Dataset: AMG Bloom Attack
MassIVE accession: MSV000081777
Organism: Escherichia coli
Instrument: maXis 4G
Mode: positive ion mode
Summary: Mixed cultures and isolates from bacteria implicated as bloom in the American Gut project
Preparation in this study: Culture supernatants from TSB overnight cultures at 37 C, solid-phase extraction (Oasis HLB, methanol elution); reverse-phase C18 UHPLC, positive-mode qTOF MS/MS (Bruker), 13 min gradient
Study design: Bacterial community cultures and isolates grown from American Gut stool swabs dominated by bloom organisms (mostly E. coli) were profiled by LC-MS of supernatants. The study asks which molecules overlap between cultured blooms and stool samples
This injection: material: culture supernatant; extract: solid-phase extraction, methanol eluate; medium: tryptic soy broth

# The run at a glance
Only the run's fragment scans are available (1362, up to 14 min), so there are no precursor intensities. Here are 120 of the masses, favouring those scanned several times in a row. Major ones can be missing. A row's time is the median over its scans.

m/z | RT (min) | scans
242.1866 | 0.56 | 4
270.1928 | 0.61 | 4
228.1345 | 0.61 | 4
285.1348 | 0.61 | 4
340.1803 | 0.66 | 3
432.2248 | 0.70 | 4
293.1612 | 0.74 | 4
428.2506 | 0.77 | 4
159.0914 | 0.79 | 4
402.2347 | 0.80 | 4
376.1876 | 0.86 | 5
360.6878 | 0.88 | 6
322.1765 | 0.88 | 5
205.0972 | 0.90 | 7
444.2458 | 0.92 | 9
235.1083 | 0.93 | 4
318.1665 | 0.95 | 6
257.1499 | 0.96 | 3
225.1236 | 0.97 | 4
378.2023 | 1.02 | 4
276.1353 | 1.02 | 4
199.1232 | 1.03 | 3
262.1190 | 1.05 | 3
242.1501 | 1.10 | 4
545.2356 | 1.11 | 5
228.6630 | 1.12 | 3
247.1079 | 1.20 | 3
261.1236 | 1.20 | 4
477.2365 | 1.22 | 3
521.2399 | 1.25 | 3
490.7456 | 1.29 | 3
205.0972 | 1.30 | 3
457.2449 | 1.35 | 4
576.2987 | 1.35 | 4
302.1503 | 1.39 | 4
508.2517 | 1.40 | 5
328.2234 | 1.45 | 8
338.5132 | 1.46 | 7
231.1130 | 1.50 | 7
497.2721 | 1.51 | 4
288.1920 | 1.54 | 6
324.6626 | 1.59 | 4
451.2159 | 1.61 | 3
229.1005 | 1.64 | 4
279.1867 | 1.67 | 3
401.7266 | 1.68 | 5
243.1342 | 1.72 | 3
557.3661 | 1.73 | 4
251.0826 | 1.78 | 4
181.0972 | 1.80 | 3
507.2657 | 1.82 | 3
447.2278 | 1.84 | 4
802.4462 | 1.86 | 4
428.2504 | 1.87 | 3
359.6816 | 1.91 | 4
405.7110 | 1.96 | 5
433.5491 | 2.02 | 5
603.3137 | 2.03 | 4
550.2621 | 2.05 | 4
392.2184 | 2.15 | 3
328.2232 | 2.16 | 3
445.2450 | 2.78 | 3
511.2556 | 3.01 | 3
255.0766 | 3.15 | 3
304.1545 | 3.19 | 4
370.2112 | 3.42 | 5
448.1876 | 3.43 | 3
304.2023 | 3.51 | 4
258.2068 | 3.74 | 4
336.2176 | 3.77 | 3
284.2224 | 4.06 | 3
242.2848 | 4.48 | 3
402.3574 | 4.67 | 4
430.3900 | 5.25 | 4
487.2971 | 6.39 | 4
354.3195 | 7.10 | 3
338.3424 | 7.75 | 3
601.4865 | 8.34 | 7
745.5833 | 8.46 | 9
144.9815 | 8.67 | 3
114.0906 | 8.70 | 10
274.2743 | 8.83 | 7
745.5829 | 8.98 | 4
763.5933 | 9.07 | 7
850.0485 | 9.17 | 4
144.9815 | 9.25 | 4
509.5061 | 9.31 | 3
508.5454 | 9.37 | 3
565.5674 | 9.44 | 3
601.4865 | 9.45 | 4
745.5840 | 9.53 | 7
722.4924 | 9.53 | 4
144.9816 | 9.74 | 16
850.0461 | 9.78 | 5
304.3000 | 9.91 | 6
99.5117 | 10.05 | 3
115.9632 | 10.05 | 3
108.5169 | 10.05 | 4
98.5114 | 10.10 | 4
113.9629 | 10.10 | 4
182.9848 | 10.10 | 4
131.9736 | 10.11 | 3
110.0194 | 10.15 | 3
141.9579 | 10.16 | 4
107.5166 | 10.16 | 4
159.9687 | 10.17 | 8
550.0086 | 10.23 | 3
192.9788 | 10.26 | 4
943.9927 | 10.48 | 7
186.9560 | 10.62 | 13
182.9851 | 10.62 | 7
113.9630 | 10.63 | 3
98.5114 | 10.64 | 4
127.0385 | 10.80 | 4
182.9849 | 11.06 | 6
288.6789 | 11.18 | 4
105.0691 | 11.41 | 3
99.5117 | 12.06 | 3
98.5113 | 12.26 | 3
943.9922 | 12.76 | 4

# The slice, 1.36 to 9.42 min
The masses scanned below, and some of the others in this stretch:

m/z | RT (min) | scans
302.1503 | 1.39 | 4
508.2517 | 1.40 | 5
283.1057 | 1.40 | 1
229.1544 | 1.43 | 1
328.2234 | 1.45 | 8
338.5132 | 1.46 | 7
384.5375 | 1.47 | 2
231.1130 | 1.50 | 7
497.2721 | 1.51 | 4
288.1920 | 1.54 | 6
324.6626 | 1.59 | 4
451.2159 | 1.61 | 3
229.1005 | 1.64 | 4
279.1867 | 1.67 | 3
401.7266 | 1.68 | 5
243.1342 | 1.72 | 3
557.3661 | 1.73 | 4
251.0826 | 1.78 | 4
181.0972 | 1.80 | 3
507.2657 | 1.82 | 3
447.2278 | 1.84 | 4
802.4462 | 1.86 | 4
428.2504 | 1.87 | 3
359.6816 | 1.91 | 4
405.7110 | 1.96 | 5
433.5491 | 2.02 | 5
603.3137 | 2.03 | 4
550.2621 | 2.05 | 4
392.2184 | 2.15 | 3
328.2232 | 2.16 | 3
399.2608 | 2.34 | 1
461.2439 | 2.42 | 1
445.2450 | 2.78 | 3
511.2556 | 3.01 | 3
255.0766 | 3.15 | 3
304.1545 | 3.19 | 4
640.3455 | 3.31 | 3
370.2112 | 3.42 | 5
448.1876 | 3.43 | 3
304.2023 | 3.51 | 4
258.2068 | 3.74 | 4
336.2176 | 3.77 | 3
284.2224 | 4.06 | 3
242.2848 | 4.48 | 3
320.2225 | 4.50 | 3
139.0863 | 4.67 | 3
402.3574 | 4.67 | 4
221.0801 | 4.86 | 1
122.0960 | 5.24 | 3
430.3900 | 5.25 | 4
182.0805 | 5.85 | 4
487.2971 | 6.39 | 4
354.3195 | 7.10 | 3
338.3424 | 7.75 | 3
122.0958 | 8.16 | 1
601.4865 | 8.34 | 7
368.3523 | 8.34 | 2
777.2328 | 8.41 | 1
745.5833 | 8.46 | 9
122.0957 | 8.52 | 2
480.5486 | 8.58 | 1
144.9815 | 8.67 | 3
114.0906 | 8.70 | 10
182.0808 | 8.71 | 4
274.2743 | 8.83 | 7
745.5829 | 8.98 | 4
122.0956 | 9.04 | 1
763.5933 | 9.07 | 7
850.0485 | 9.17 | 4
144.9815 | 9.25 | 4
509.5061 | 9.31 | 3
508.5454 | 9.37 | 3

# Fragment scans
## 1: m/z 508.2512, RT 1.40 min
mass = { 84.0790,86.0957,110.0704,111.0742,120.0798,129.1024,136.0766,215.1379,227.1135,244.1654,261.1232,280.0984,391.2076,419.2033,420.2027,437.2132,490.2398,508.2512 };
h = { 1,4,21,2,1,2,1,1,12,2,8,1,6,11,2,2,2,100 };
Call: Likely formula C22H33N7O7 ([M+H]+, ion C22H34N7O7+). This scan alone may not settle the call.
Possible structures for C22H33N7O7 [M+H]+ (probability): CCC(C)C(NC(=O)CNC(=O)C1CCC(=O)N1)C(=O)NC(Cc1cnc[nH]1)C(=O)NC(C)C(=O)O (in silico) 0.17; other 0.83
Peak formulas, by exact mass: m/z 508.2512 C22H34N7O7+ precursor; m/z 490.2398 C22H32N7O6+ loss of H2O; m/z 437.2132 C19H29N6O6+ loss of C3H5NO; m/z 419.2033 C19H27N6O5+ loss of C3H7NO2; m/z 391.2076 C18H27N6O4+; m/z 261.1232 C14H17N2O3+; m/z 244.1654 C11H22N3O3+; m/z 227.1135 C9H15N4O3+; m/z 215.1379 C10H19N2O3+; m/z 129.1024 C6H13N2O+; m/z 120.0798 C8H10N+; m/z 110.0704 C5H8N3+; m/z 86.0957 C5H12N+

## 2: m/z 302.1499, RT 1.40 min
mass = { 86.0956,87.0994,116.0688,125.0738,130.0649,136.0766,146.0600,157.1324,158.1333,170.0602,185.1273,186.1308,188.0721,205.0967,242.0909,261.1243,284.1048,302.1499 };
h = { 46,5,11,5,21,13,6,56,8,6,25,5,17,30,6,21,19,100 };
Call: Ion formula C16H20N3O3+; adduct and structure open.

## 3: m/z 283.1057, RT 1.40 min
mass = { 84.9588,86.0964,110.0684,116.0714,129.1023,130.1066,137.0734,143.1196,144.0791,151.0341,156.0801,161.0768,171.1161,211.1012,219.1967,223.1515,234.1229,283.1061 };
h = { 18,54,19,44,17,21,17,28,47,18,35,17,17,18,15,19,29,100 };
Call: Fragments with one fitting formula: 156.0801 C11H10N+, 129.1023 C6H13N2O+, 86.0964 C5H12N+. Possible markers: 86.0964 (leucine or isoleucine immonium).

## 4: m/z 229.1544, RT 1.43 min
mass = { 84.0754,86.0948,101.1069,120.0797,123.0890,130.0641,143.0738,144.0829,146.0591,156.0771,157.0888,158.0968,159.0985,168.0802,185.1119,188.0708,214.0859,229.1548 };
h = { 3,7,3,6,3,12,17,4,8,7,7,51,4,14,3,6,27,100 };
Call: Ion formula probably C11H21N2O3+. This scan alone may not settle the call.
Peak formulas, by exact mass: m/z 229.1548 C11H21N2O3+ precursor; m/z 158.0968 C11H12N+; m/z 157.0888 C11H11N+•; m/z 130.0641 C9H8N+; m/z 120.0797 C8H10N+; m/z 101.1069 C5H13N2+

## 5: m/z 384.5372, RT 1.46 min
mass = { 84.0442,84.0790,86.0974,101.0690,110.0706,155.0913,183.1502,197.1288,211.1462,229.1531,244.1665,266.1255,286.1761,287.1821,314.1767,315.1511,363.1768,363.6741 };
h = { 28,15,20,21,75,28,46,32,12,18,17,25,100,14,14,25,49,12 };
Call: Fragments with one fitting formula: 110.0706 C5H8N3+, 84.0442 C4H6NO+. Possible markers: 110.0706 (histidine immonium), 84.0442 (glutamate or glutamine fragment).

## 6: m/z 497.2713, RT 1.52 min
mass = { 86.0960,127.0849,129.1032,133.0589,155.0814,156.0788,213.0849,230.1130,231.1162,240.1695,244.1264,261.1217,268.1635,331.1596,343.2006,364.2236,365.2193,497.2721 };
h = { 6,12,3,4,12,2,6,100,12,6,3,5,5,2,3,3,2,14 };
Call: [M+H]+ of C22H36N6O7; a weak lead is CCC(C)C(NC(=O)C1CCCN1C(=O)CN)C(=O)N1CCCC1C(=O)NC(CC(N)=O)C(=O)O or something close to it. Class: Polypeptides.
Peak formulas, by exact mass: m/z 497.2721 C22H37N6O7+ precursor; m/z 261.1217 C14H17N2O3+; m/z 240.1695 C12H22N3O2+; m/z 230.1130 C9H16N3O4+; m/z 155.0814 C7H11N2O2+; m/z 86.0960 C5H12N+

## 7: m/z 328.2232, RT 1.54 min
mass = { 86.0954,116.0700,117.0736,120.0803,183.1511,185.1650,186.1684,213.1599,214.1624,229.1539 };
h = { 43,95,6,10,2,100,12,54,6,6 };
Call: Likely formula C16H29N3O4 ([M+H]+, ion C16H30N3O4+).
Possible structures for C16H29N3O4 [M+H]+ (probability): Val-Leu-Pro, CC(C)CC(NC(=O)C(N)C(C)C)C(=O)N1CCCC1C(=O)O 0.29; Val-Ile-Pro, CCC(C)C(NC(=O)C(N)C(C)C)C(=O)N1CCCC1C(=O)O 0.14; Ile-Val-Pro, CCC(C)C(N)C(=O)NC(C(=O)N1CCCC1C(=O)O)C(C)C 0.06; Leu-Val-Pro, CC(C)CC(N)C(=O)NC(C(=O)N1CCCC1C(=O)O)C(C)C 0.05; other 0.46
Peak formulas, by exact mass: m/z 229.1539 C11H21N2O3+ loss of C5H9NO; m/z 213.1599 C11H21N2O2+; m/z 185.1650 C10H21N2O+; m/z 120.0803 C8H10N+; m/z 116.0700 C5H10NO2+; m/z 86.0954 C5H12N+

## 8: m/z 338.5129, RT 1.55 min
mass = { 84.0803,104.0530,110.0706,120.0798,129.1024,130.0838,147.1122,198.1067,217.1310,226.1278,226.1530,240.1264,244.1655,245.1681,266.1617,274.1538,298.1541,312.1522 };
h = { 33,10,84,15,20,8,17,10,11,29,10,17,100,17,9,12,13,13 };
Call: Fragments with one fitting formula: 129.1024 C6H13N2O+, 120.0798 C8H10N+, 110.0706 C5H8N3+, 84.0803 C5H10N+. Possible markers: 110.0706 (histidine immonium), 84.0803 (lysine or pipecolate immonium).

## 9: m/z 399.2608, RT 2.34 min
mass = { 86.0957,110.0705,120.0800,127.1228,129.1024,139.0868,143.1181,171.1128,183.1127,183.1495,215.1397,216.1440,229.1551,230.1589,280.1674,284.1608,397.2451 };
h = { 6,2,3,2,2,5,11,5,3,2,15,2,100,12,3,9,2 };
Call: Likely formula C19H34N4O5 ([M+H]+, ion C19H35N4O5+).

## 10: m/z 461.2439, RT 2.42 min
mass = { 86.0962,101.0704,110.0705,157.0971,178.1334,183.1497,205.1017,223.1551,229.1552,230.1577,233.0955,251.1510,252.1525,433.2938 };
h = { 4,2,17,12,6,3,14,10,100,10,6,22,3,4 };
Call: Likely formula C20H36N4O6S ([M+H]+, ion C20H37N4O6S+).

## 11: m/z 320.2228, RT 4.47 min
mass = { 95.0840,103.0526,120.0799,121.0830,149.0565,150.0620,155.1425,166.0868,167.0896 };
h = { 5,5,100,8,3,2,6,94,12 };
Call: Phe-C10:0, C19H29NO3, [M+H]+, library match (level 2). SMILES C(=O)(O)C(Cc1ccccc1)NC(=O)CCCCCCCCC.
Peak formulas, by exact mass: m/z 155.1425 C10H19O+ from *C(=O)CCCCCCCCC; m/z 120.0799 C8H10N+ phenylalanine immonium

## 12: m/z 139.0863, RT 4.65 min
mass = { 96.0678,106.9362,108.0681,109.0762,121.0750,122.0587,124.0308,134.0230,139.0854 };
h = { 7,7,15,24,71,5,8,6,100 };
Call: Ion formula C7H11N2O+; adduct and structure open. Possibly formed in the source.
Peak formulas, by exact mass: m/z 139.0854 C7H11N2O+ precursor; m/z 122.0587 C7H8NO+ loss of NH3; m/z 121.0750 C7H9N2+ loss of H2O; m/z 109.0762 C6H9N2+ loss of CH2O; m/z 108.0681 C6H8N2+•

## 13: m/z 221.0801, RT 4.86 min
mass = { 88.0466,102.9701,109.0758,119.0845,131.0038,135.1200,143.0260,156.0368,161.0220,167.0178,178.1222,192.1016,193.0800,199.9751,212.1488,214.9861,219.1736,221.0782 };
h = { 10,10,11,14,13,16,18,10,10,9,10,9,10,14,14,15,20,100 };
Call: Fragments with one fitting formula: 119.0845 C9H11+, 109.0758 C6H9N2+.

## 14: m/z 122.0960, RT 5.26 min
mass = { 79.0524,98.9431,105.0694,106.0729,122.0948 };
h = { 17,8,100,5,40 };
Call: Ion formula C8H12N+; adduct and structure open.
Peak formulas, by exact mass: m/z 122.0948 C8H12N+ precursor; m/z 105.0694 C8H9+ loss of NH3

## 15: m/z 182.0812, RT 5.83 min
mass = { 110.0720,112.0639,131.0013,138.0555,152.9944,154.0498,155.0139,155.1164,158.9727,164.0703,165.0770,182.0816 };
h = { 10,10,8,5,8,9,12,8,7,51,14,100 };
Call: Likely formula C9H11NO3 ([M+H]+, ion C9H12NO3+).
Peak formulas, by exact mass: m/z 182.0816 C9H12NO3+ precursor; m/z 165.0770 C9H11NO2+•; m/z 164.0703 C9H10NO2+ loss of H2O; m/z 154.0498 C7H8NO3+ loss of C2H4; m/z 138.0555 C7H8NO2+ loss of C2H4O

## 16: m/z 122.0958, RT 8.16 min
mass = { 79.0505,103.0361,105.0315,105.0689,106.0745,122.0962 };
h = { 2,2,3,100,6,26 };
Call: Ion formula C8H12N+; adduct and structure open.
Peak formulas, by exact mass: m/z 122.0962 C8H12N+ precursor; m/z 105.0689 C8H9+ loss of NH3

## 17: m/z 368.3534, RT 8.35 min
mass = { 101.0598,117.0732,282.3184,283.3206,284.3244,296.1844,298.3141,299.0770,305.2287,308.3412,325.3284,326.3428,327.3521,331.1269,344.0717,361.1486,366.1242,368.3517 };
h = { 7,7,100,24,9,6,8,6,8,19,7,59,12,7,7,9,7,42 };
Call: Neutral losses: C2H2O to 326.3428. Fragments with one fitting formula: 101.0598 C5H9O2+.

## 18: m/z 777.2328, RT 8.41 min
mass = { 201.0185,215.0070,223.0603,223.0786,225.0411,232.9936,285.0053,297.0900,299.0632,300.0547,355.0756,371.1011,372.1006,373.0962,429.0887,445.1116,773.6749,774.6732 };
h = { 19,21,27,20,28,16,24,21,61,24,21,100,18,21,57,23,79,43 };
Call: Reads as siloxane background ion. This scan alone may not settle the call.

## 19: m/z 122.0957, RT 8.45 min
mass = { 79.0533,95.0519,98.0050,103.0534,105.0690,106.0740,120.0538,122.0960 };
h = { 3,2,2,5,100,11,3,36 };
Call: Neutral losses: NH3 to 105.0690. Fragments with one fitting formula: 105.0690 C8H9+.

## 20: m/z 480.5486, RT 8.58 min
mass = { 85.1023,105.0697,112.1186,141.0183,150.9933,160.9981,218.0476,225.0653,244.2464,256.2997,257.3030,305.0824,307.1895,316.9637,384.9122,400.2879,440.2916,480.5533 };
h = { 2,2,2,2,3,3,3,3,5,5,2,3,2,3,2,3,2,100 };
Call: Fragments with one fitting formula: 141.0183 C6H5O4+, 105.0697 C8H9+.

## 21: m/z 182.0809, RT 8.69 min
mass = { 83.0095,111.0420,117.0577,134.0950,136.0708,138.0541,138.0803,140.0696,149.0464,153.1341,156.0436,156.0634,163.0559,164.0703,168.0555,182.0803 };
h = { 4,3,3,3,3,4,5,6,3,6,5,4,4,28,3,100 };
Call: Likely formula C9H11NO3 ([M+H]+, ion C9H12NO3+).
Peak formulas, by exact mass: m/z 182.0803 C9H12NO3+ precursor; m/z 164.0703 C9H10NO2+ loss of H2O; m/z 149.0464 C8H7NO2+•; m/z 140.0696 C7H10NO2+ loss of C2H2O; m/z 138.0541 C7H8NO2+ loss of C2H4O; m/z 117.0577 C8H7N+•

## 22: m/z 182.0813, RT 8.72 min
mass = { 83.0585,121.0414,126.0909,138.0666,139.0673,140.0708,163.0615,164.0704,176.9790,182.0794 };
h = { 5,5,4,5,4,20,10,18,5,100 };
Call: Likely formula C9H11NO3 ([M+H]+, ion C9H12NO3+).
Possible structures for C9H11NO3 [M+H]+ (probability): 1-(3,5-dimethoxy-2-pyridinyl)ethanone, COc1cnc(C(C)=O)c(OC)c1 0.11; other 0.89
Peak formulas, by exact mass: m/z 182.0794 C9H12NO3+ precursor; m/z 164.0704 C9H10NO2+ loss of H2O; m/z 163.0615 C9H9NO2+•; m/z 140.0708 C7H10NO2+ loss of C2H2O; m/z 138.0666 C8H10O2+•; m/z 126.0909 C7H12NO+ loss of C2O2

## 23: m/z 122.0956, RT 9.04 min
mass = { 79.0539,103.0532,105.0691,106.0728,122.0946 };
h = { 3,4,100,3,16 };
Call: Neutral losses: NH3 to 105.0691. Fragments with one fitting formula: 105.0691 C8H9+.

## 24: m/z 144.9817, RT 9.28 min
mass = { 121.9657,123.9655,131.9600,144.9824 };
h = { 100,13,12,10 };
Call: Reads as inorganic or metal-containing ion.

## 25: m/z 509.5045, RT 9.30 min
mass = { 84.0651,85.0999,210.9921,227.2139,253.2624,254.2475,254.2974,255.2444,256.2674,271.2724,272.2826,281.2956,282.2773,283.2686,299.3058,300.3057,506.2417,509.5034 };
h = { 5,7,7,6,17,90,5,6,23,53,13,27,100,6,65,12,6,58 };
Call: Likely N-[2-(tetradecanoylamino)ethyl]hexadecanamide, CCCCCCCCCCCCCCCC(=O)NCCNC(=O)CCCCCCCCCCCCC or a close isomer (C32H64N2O2, [M+H]+).
Peak formulas, by exact mass: m/z 509.5034 C32H65N2O2+ precursor; m/z 299.3058 C18H39N2O+; m/z 282.2773 C18H36NO+; m/z 271.2724 C16H35N2O+; m/z 254.2475 C16H32NO+; m/z 253.2624 C16H33N2+; m/z 85.0999 C6H13+

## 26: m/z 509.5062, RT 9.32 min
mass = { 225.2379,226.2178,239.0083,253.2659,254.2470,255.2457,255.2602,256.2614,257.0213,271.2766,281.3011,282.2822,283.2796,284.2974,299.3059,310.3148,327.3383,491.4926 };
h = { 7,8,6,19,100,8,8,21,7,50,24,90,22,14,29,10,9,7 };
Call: Ion formula probably C32H65N2O2+. This scan alone may not settle the call.

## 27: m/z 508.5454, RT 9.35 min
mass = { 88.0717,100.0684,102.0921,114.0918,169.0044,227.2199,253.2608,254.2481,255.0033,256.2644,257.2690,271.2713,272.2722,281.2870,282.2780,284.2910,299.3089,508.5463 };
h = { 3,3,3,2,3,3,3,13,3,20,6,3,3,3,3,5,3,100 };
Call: Ion formula probably C34H70NO+.

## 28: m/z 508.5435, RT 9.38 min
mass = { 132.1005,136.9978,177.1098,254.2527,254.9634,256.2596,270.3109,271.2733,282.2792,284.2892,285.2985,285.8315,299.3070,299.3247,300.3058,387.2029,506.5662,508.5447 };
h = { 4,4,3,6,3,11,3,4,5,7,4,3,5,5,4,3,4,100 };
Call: Ion formula probably C34H70NO+. This scan alone may not settle the call.

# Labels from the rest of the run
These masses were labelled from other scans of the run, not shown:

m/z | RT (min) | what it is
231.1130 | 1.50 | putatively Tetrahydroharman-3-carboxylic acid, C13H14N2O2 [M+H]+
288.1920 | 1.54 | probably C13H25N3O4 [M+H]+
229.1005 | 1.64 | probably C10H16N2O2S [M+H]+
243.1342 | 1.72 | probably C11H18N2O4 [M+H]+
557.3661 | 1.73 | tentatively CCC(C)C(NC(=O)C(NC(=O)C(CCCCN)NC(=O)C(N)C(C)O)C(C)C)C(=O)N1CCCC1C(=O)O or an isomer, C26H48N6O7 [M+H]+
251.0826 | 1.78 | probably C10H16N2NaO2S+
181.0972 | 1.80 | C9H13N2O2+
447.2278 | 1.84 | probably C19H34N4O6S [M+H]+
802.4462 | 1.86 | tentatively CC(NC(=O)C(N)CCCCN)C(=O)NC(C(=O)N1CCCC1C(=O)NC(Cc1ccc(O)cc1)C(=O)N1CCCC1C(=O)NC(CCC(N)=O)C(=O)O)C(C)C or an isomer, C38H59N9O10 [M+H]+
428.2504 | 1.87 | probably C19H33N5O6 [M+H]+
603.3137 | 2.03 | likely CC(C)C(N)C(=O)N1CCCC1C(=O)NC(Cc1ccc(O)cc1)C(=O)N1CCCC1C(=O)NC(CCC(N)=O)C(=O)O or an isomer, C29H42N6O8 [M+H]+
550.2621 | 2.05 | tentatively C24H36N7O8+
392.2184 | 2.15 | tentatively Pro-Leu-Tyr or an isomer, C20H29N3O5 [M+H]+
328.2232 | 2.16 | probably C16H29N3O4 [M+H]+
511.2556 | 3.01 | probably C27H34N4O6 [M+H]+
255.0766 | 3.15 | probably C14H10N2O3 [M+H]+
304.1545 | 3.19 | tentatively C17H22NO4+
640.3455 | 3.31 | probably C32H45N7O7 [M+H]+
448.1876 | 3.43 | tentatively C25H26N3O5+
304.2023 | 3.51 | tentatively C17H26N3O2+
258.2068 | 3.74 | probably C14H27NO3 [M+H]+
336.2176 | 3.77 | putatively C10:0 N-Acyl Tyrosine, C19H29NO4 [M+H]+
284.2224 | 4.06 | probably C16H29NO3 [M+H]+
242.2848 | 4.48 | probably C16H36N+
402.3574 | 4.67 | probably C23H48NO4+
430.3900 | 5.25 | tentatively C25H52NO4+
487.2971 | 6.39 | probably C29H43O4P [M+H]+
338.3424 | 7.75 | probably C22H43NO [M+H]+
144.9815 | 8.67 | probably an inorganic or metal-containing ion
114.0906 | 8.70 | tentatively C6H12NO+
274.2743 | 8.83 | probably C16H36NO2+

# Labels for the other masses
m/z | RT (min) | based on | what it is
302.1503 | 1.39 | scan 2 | probably C16H20N3O3+
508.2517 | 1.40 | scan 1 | probably C22H33N7O7 [M+H]+
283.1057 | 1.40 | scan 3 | unlabelled
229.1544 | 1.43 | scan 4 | tentatively C11H21N2O3+
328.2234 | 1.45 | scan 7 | probably C16H29N3O4 [M+H]+
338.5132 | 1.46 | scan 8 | unlabelled
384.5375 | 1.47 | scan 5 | unlabelled
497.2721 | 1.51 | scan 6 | tentatively CCC(C)C(NC(=O)C1CCCN1C(=O)CN)C(=O)N1CCCC1C(=O)NC(CC(N)=O)C(=O)O or an isomer, C22H36N6O7 [M+H]+
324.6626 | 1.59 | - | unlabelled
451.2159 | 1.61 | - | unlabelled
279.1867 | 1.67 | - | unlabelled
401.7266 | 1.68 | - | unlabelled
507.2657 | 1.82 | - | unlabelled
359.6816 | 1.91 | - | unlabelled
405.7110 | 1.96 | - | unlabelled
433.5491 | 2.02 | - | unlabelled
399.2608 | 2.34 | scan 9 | probably C19H34N4O5 [M+H]+
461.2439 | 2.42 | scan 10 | probably C20H36N4O6S [M+H]+
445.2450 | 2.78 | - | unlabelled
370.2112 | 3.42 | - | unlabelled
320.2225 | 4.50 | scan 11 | putatively Phe-C10:0, C19H29NO3 [M+H]+
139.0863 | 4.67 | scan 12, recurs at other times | C7H11N2O+ (perhaps background, or a peak's tail)
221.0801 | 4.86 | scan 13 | unlabelled
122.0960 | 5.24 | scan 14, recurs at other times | C8H12N+ (perhaps background, or a peak's tail)
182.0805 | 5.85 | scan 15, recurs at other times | probably C9H11NO3 [M+H]+ (perhaps background, or a peak's tail)
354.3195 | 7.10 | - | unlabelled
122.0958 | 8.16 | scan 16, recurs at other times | C8H12N+ (perhaps background, or a peak's tail)
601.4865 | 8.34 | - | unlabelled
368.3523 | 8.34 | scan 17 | unlabelled
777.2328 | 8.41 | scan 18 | probably a siloxane background ion
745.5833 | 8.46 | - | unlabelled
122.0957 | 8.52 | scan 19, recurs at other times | unlabelled (perhaps background, or a peak's tail)
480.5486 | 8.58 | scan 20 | unlabelled
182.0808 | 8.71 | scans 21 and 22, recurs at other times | probably C9H11NO3 [M+H]+ (perhaps background, or a peak's tail)
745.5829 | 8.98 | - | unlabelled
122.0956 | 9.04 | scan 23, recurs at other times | unlabelled (perhaps background, or a peak's tail)
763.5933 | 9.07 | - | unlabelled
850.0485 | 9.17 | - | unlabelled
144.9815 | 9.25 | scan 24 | probably an inorganic or metal-containing ion
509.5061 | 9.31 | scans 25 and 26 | likely N-[2-(tetradecanoylamino)ethyl]hexadecanamide or an isomer, C32H64N2O2 [M+H]+, usually a lab contaminant
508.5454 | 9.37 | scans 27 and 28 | tentatively C34H70NO+